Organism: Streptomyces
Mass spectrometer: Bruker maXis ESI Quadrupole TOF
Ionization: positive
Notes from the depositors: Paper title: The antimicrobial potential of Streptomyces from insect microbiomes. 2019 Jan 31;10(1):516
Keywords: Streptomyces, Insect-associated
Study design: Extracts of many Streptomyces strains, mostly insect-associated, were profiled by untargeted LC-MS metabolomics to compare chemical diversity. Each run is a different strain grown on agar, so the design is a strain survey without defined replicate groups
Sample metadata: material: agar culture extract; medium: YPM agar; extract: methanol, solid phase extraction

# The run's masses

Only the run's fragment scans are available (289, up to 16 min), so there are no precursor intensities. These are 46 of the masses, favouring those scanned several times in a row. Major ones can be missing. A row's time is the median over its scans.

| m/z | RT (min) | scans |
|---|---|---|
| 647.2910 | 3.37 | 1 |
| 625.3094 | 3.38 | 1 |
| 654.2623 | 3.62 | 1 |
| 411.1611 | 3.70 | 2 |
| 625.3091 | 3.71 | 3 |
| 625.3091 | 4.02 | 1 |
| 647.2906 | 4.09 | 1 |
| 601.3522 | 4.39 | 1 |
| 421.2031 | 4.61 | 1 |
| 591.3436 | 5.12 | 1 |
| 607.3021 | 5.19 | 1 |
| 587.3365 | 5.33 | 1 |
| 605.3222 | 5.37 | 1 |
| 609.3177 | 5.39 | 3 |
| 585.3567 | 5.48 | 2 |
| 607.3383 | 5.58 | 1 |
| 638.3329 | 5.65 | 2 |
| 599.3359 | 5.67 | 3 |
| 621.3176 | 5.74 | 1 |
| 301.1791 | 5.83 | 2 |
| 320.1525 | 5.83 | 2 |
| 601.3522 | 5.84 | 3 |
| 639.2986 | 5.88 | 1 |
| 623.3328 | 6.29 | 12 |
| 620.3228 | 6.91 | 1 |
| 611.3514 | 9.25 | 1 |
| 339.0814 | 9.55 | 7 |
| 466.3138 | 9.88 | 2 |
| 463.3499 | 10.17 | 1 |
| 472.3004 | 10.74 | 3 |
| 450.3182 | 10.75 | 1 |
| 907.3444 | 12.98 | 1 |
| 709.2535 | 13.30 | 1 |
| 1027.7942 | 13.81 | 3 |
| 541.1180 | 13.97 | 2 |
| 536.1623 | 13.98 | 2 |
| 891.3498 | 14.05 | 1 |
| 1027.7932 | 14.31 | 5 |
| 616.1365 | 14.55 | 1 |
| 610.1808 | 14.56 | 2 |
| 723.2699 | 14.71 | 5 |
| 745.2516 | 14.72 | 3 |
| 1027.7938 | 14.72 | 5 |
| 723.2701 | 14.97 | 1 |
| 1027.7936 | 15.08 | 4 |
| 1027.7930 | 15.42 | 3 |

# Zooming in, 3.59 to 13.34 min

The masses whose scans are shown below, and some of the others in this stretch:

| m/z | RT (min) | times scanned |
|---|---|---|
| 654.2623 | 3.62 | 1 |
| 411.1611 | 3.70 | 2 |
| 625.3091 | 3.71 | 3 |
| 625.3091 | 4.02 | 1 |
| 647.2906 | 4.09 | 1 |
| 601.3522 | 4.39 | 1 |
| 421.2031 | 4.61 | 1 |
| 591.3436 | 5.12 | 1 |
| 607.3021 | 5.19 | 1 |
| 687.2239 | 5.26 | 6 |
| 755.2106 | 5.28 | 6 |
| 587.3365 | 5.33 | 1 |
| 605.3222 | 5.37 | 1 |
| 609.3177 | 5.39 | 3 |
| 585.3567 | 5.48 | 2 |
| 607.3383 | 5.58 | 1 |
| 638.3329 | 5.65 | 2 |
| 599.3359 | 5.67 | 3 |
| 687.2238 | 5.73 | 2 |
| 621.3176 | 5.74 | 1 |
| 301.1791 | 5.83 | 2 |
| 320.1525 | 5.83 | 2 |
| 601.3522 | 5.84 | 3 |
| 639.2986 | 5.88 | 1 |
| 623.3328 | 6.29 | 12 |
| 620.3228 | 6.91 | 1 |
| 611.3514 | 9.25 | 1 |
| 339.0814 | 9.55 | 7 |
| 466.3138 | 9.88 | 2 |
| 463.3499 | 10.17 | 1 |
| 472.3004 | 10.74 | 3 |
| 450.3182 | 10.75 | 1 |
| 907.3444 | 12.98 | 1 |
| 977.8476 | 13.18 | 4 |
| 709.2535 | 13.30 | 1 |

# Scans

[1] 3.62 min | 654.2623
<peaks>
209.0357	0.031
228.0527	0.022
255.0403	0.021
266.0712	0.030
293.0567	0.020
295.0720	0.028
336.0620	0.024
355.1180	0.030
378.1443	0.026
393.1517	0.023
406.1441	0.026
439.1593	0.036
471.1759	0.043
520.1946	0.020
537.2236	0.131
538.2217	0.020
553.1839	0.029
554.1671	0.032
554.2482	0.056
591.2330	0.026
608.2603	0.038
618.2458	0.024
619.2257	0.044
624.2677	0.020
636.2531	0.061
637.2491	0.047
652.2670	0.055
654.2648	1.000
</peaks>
Losses from the precursor: H2O to 636.2531, H2O + NH3 to 619.2257, 2 H2O to 618.2458, CH2O2 to 608.2603. Formula candidates: C31H45NO12P+ 0.59; C33H40N3O11+ 0.19; C36H41NNaO9+ 0.14. Top candidate: [M+H]+ of C31H44NO12P. Under C31H45NO12P+: peaks explained: 637.2491 C31H42O12P+, 636.2531 C31H43NO11P+, 619.2257 C31H40O11P+, 618.2458 C31H41NO10P+, 608.2603 C30H43NO10P+, 554.2482 C27H41NO9P+, 553.1839 C26H34O11P+, 538.2217 C26H37NO9P+, 537.2236 C27H38O9P+, 471.1759 C22H32O9P+, 295.0720 C14H16O5P+, 293.0567 C14H14O5P+, 255.0403 C11H12O5P+, 228.0527 C9H10NO6+, 209.0357 C10H10O3P+.

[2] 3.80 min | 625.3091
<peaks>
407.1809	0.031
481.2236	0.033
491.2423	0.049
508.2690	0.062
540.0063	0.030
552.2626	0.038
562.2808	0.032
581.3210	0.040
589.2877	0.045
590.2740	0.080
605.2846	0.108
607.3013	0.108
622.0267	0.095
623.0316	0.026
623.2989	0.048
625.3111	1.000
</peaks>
Losses from the precursor: H2O to 607.3013, H2O + NH3 to 590.2740, 2 H2O to 589.2877, CO2 to 581.3210.

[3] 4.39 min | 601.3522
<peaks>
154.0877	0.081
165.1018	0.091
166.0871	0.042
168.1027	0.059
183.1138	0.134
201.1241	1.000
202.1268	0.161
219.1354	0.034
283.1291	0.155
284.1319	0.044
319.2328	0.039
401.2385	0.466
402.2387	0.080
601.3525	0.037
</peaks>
[M+H]+, C27H48N6O9, C1CCCCN(O)C(=O)CCC(=O)NCCCCCN(O)C(=O)CCC(=O)NCCCCCN(O)C(=O)CCC(=O)N1, deferrioxamine E [level 2] Regioisomers cannot be ruled out by MS2. (Phenylpropanoids and polyketides / Macrolactams).
Peaks: m/z 154.0877 C8H12NO2+ | m/z 165.1018 C9H13N2O+ | m/z 166.0871 C9H12NO2+ | m/z 168.1027 C9H14NO2+ | m/z 183.1138 C9H15N2O2+ | m/z 201.1241 C9H17N2O3+ | m/z 319.2328 C14H31N4O4+ | m/z 402.2387 C17H32N5O6+ | m/z 601.3525 precursor

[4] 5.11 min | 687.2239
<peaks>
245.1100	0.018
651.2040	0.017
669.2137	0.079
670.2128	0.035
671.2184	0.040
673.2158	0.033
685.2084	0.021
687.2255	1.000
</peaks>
Losses from the precursor: H2O to 669.2137, 2 H2O to 651.2040.

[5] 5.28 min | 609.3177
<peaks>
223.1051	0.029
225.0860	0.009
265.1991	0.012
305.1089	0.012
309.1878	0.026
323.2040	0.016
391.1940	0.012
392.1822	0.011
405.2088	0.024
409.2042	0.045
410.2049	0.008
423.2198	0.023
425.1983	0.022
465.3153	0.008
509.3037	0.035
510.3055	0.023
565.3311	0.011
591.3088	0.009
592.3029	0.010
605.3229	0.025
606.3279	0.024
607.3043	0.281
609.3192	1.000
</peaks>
Ion formula probably C26H46N6NaO9+.

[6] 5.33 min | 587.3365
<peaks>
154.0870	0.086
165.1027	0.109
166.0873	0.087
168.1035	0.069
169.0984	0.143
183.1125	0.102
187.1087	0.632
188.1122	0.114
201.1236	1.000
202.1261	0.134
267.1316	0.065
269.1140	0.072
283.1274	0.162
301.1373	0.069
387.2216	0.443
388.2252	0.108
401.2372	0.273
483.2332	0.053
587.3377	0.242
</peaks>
Formula C26H46N6O9, ion [M+H]+. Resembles desmethylenylnocardamine (O=C1CCC(=O)N(O)CCCCCNC(=O)CCC(=O)N(O)CCCCNC(=O)CCC(=O)N(O)CCCCCN1) but not peak for peak; possibly an isomer.
Peaks: m/z 154.0870 C8H12NO2+ | m/z 165.1027 C9H13N2O+ | m/z 166.0873 C9H12NO2+ | m/z 168.1035 C9H14NO2+ | m/z 169.0984 C8H13N2O2+ | m/z 183.1125 C9H15N2O2+ | m/z 187.1087 C8H15N2O3+ | m/z 201.1236 C9H17N2O3+ | m/z 587.3377 precursor

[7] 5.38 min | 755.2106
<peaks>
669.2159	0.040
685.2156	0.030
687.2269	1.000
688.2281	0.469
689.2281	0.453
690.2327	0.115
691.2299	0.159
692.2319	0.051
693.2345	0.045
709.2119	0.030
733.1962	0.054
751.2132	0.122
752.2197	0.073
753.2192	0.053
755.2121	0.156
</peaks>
Formula candidates: C41H39O12S+ 0.12.

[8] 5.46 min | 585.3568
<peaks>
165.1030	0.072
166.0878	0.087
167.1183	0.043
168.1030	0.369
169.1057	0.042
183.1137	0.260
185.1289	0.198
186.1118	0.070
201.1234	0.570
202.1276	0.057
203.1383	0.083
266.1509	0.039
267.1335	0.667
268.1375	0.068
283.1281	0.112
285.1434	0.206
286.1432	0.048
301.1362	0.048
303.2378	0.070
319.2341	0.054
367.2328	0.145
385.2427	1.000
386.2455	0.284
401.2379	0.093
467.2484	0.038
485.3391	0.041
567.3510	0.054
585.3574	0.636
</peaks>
[M+H]+ of dehydroxynocardamine (C27H48N6O8); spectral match. O=C1CCC(=O)NCCCCCN(O)C(=O)CCC(=O)NCCCCCN(O)C(=O)CCC(=O)NCCCCCN1. Compound class: Phenylpropanoids and polyketides / Macrolactams.
Peaks: m/z 165.1030 C9H13N2O+ | m/z 166.0878 C9H12NO2+ | m/z 167.1183 C9H15N2O+ | m/z 168.1030 C9H14NO2+ | m/z 183.1137 C9H15N2O2+ | m/z 185.1289 C9H17N2O2+ | m/z 201.1234 C9H17N2O3+ | m/z 266.1509 C13H20N3O3+ | m/z 303.2378 C14H31N4O3+ | m/z 319.2341 C14H31N4O4+ | m/z 467.2484 C22H35N4O7+ | m/z 485.3391 C24H45N4O6+ | m/z 585.3574 precursor

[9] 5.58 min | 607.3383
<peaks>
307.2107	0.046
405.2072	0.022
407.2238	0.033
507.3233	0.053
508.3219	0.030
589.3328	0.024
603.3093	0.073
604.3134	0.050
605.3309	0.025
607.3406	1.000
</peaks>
Ion C27H48N6NaO8+, likely [M+Na]+ of C27H48N6O8; structure open. This scan alone may not settle the call.
Possible structures for C27H48N6O8 [M+Na]+ (probability): dehydroxynocardamine, O=C1CCC(O)=NCCCCCN=C(O)CCC(O)=NCCCCCN(O)C(=O)CCC(O)=NCCCCCN1O: 0.25 | not listed: 0.75
Peaks: m/z 589.3328 C27H46N6NaO7+ | m/z 607.3406 precursor

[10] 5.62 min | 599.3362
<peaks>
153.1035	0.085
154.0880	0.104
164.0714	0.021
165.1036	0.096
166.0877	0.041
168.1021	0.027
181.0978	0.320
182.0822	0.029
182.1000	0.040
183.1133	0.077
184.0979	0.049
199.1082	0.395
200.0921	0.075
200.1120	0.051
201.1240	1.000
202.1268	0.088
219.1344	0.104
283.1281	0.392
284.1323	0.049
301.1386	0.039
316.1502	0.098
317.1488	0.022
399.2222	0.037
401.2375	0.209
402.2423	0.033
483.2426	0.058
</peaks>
Ion C27H47N6O9+, likely [M+H]+ of C27H46N6O9; structure open. Likely class: Macrolactams.
Possible structures for C27H46N6O9 [M+H]+ (probability): O=C1CCC(=O)N(O)CCCCCNC(=O)CCC(=O)N(O)CCCCCNC(=O)CCC(=O)N(O)CCCC=CN1 (in silico): 0.15 | not listed: 0.85
Peaks: m/z 153.1035 C8H13N2O+ | m/z 154.0880 C8H12NO2+ | m/z 165.1036 C9H13N2O+ | m/z 166.0877 C9H12NO2+ | m/z 181.0978 C9H13N2O2+ | m/z 183.1133 C9H15N2O2+ | m/z 184.0979 C9H14NO3+ | m/z 199.1082 C9H15N2O3+ | m/z 201.1240 C9H17N2O3+ | m/z 483.2426 C22H35N4O8+

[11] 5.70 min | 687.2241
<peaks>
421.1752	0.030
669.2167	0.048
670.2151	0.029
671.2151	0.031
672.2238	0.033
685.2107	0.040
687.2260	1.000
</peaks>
Level 4: C33H32FN8O8+.
Peaks: m/z 669.2167 C33H30FN8O7+ | m/z 670.2151 C33H29FN7O8+

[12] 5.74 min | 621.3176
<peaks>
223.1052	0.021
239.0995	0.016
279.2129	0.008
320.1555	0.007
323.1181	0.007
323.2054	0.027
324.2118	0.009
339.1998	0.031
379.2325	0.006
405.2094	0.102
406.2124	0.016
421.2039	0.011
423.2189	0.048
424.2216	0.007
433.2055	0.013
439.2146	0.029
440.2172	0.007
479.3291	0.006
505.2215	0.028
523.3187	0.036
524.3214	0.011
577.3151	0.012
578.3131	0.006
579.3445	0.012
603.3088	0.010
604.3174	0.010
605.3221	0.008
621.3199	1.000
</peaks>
Comes out with scan 10, and the two masses fit one molecule, C27H46N6O9, as [M+H]+ there and [M+Na]+ here. So this ion is probably C27H46N6NaO9+.
Possible structures for C27H46N6O9 [M+Na]+ (probability): O=C1C=CC(=O)N(O)CCCCCNC(=O)CCC(=O)N(O)CCCCCNC(=O)CCC(=O)N(O)CCCCCN1 (in silico): 0.16 | not listed: 0.84
Peaks: m/z 578.3131 C26H45N5NaO8+ | m/z 603.3088 C27H44N6NaO8+ | m/z 621.3199 precursor

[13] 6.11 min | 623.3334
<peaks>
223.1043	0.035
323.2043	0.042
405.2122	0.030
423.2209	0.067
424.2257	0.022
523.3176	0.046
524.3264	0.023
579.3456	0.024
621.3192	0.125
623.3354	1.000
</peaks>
Ion C27H48N6NaO9+, likely [M+Na]+ of C27H48N6O9; structure open. Likely class: Macrolactams.
Peaks: m/z 579.3456 C26H48N6NaO7+ | m/z 623.3354 precursor

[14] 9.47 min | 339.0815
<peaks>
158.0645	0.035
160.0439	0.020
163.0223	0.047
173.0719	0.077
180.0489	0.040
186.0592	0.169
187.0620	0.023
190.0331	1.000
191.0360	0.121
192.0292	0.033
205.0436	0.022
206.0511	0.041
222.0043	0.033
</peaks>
Ion C15H19N2O3S2+, likely [M+H]+ of C15H18N2O3S2; structure open. Likely class: Carboxylic acids and derivatives.
Peaks: m/z 163.0223 C9H7OS+ | m/z 173.0719 C10H9N2O+ | m/z 180.0489 C9H10NOS+ | m/z 186.0592 C8H12NO2S+ | m/z 190.0331 C10H8NOS+

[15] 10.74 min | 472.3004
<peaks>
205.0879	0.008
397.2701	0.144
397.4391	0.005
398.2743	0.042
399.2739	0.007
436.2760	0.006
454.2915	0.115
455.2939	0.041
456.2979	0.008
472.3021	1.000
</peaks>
Tentatively glycodeoxycholic acid, CC(CCC(=O)NCC(=O)O)C1CCC2C3CCC4CC(O)CCC4(C)C3CC(O)C12C (C26H43NO5, [M+Na]+). Likely class: Steroids and steroid derivatives.
Possible structures for C26H43NO5 [M+Na]+ (probability): glycodeoxycholic acid, CC(CCC(=O)NCC(=O)O)C1CCC2C3CCC4CC(O)CCC4(C)C3CC(O)C12C: 0.68 | Glycoursodeoxycholic acid, CC(CCC(=O)NCC(=O)O)C1CCC2C3C(O)CC4CC(O)CCC4(C)C3CCC12C: 0.04 | Glycohyodeoxycholic acid, CC(CCC(=O)NCC(=O)O)C1CCC2C3CC(O)C4CC(O)CCC4(C)C3CCC12C: 0.04 | not listed: 0.24
Peaks: m/z 205.0879 C12H13O3+ | m/z 397.2701 C24H38NaO3+ | m/z 454.2915 C26H41NNaO4+ | m/z 472.3021 precursor

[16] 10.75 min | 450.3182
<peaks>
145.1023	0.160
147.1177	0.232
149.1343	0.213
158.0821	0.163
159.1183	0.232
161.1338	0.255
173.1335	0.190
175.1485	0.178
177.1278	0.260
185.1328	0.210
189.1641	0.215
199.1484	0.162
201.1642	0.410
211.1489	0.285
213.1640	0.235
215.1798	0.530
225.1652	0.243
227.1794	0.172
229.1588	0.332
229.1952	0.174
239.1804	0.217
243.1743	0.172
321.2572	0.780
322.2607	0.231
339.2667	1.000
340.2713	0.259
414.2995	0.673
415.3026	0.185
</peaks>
Appears at about the same time as scan 15, and the two masses fit one molecule, C26H43NO5, as [M+Na]+ there and [M+H]+ here. From this scan alone: [M+H]+ of C26H43NO5, probably Glycoursodeoxycholic acid, CC(CCC(=O)NCC(=O)O)C1CCC2C3C(O)CC4CC(O)CCC4(C)C3CCC12C.
Possible structures for C26H43NO5 [M+H]+ (probability): Glycoursodeoxycholic acid, CC(CCC(=O)NCC(=O)O)C1CCC2C3C(O)CC4CC(O)CCC4(C)C3CCC12C: 0.80 | glycodeoxycholic acid, CC(CCC(=O)NCC(=O)O)C1CCC2C3CCC4CC(O)CCC4(C)C3CC(O)C12C: 0.03 | not listed: 0.17
Peaks: m/z 145.1023 C11H13+ | m/z 147.1177 C11H15+ | m/z 149.1343 C11H17+ | m/z 158.0821 C7H12NO3+ (*C(C)CCC(=O)NCC(=O)O) | m/z 159.1183 C12H15+ | m/z 161.1338 C12H17+ | m/z 173.1335 C13H17+ | m/z 175.1485 C13H19+ | m/z 177.1278 C12H17O+ | m/z 185.1328 C14H17+ | m/z 189.1641 C14H21+ | m/z 199.1484 C15H19+ | m/z 201.1642 C15H21+ | m/z 211.1489 C16H19+ | m/z 213.1640 C16H21+ | m/z 215.1798 C16H23+ | m/z 225.1652 C17H21+ | m/z 227.1794 C17H23+ | m/z 229.1588 C16H21O+ | m/z 229.1952 C17H25+ | m/z 239.1804 C18H23+ | m/z 243.1743 C17H23O+ | m/z 321.2572 C24H33+ | m/z 339.2667 C24H35O+ | m/z 414.2995 C26H40NO3+

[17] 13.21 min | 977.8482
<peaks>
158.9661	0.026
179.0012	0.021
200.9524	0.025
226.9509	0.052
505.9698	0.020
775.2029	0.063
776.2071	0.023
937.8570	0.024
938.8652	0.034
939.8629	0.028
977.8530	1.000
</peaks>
Reads as siloxane background ion. This scan alone may not settle the call.

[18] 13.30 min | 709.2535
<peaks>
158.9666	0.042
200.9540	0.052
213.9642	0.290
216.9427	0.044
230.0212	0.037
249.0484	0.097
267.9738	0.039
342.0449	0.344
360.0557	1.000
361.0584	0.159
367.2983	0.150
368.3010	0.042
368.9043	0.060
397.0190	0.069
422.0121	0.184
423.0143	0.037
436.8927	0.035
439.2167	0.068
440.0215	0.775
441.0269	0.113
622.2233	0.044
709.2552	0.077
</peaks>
Formula candidates: C34H42N2NaO13+ 0.10.

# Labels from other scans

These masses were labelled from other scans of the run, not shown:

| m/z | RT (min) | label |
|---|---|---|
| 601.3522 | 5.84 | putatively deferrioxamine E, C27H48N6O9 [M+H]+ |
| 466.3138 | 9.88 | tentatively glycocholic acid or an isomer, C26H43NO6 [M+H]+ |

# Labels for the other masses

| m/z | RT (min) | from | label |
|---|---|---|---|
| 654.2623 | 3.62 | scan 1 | not assigned |
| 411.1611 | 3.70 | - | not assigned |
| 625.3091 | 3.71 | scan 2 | not assigned |
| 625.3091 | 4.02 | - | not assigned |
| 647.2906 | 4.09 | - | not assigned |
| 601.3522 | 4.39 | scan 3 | putatively deferrioxamine E, C27H48N6O9 [M+H]+ |
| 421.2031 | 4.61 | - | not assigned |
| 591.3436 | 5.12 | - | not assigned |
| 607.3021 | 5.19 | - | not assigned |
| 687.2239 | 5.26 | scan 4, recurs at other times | not assigned (perhaps background, or a peak's tail) |
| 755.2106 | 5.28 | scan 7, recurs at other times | not assigned (perhaps background, or a peak's tail) |
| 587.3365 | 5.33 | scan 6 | tentatively desmethylenylnocardamine or an isomer, C26H46N6O9 [M+H]+ |
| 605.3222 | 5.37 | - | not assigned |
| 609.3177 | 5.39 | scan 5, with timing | probably [M+Na]+ of the molecule that gives 587.3365 (tentatively desmethylenylnocardamine or an isomer) |
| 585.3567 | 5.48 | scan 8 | putatively dehydroxynocardamine, C27H48N6O8 [M+H]+ |
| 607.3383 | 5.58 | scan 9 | probably C27H48N6O8 [M+Na]+ |
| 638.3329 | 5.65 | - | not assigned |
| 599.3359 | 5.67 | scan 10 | probably C27H46N6O9 [M+H]+ |
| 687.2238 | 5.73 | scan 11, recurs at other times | C33H32FN8O8+ (perhaps background, or a peak's tail) |
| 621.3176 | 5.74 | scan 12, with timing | probably [M+Na]+ of the molecule that gives 599.3359 (C27H46N6O9) |
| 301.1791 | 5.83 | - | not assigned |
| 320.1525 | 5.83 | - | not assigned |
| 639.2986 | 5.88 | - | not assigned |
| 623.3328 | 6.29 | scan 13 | probably C27H48N6O9 [M+Na]+ |
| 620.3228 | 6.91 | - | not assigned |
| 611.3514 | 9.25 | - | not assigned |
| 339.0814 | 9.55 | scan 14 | probably C15H18N2O3S2 [M+H]+ |
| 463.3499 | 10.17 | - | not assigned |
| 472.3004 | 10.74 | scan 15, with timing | tentatively glycodeoxycholic acid, C26H43NO5 [M+Na]+, though it may just be [M+Na]+ of the molecule that gives 450.3182 (likely Glycoursodeoxycholic acid) |
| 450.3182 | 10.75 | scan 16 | likely Glycoursodeoxycholic acid, C26H43NO5 [M+H]+ |
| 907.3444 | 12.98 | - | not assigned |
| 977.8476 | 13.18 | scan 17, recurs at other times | probably a siloxane background ion (perhaps background, or a peak's tail) |
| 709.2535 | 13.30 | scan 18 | not assigned |

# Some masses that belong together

- At 5.33 min, 2 masses probably come from one molecule, tentatively desmethylenylnocardamine or an isomer (C26H46N6O9): 587.3365 [M+H]+ and 609.3177 [M+Na]+.
- At 5.67 min, 2 masses probably come from one molecule, C27H46N6O9: 599.3359 [M+H]+ and 621.3176 [M+Na]+.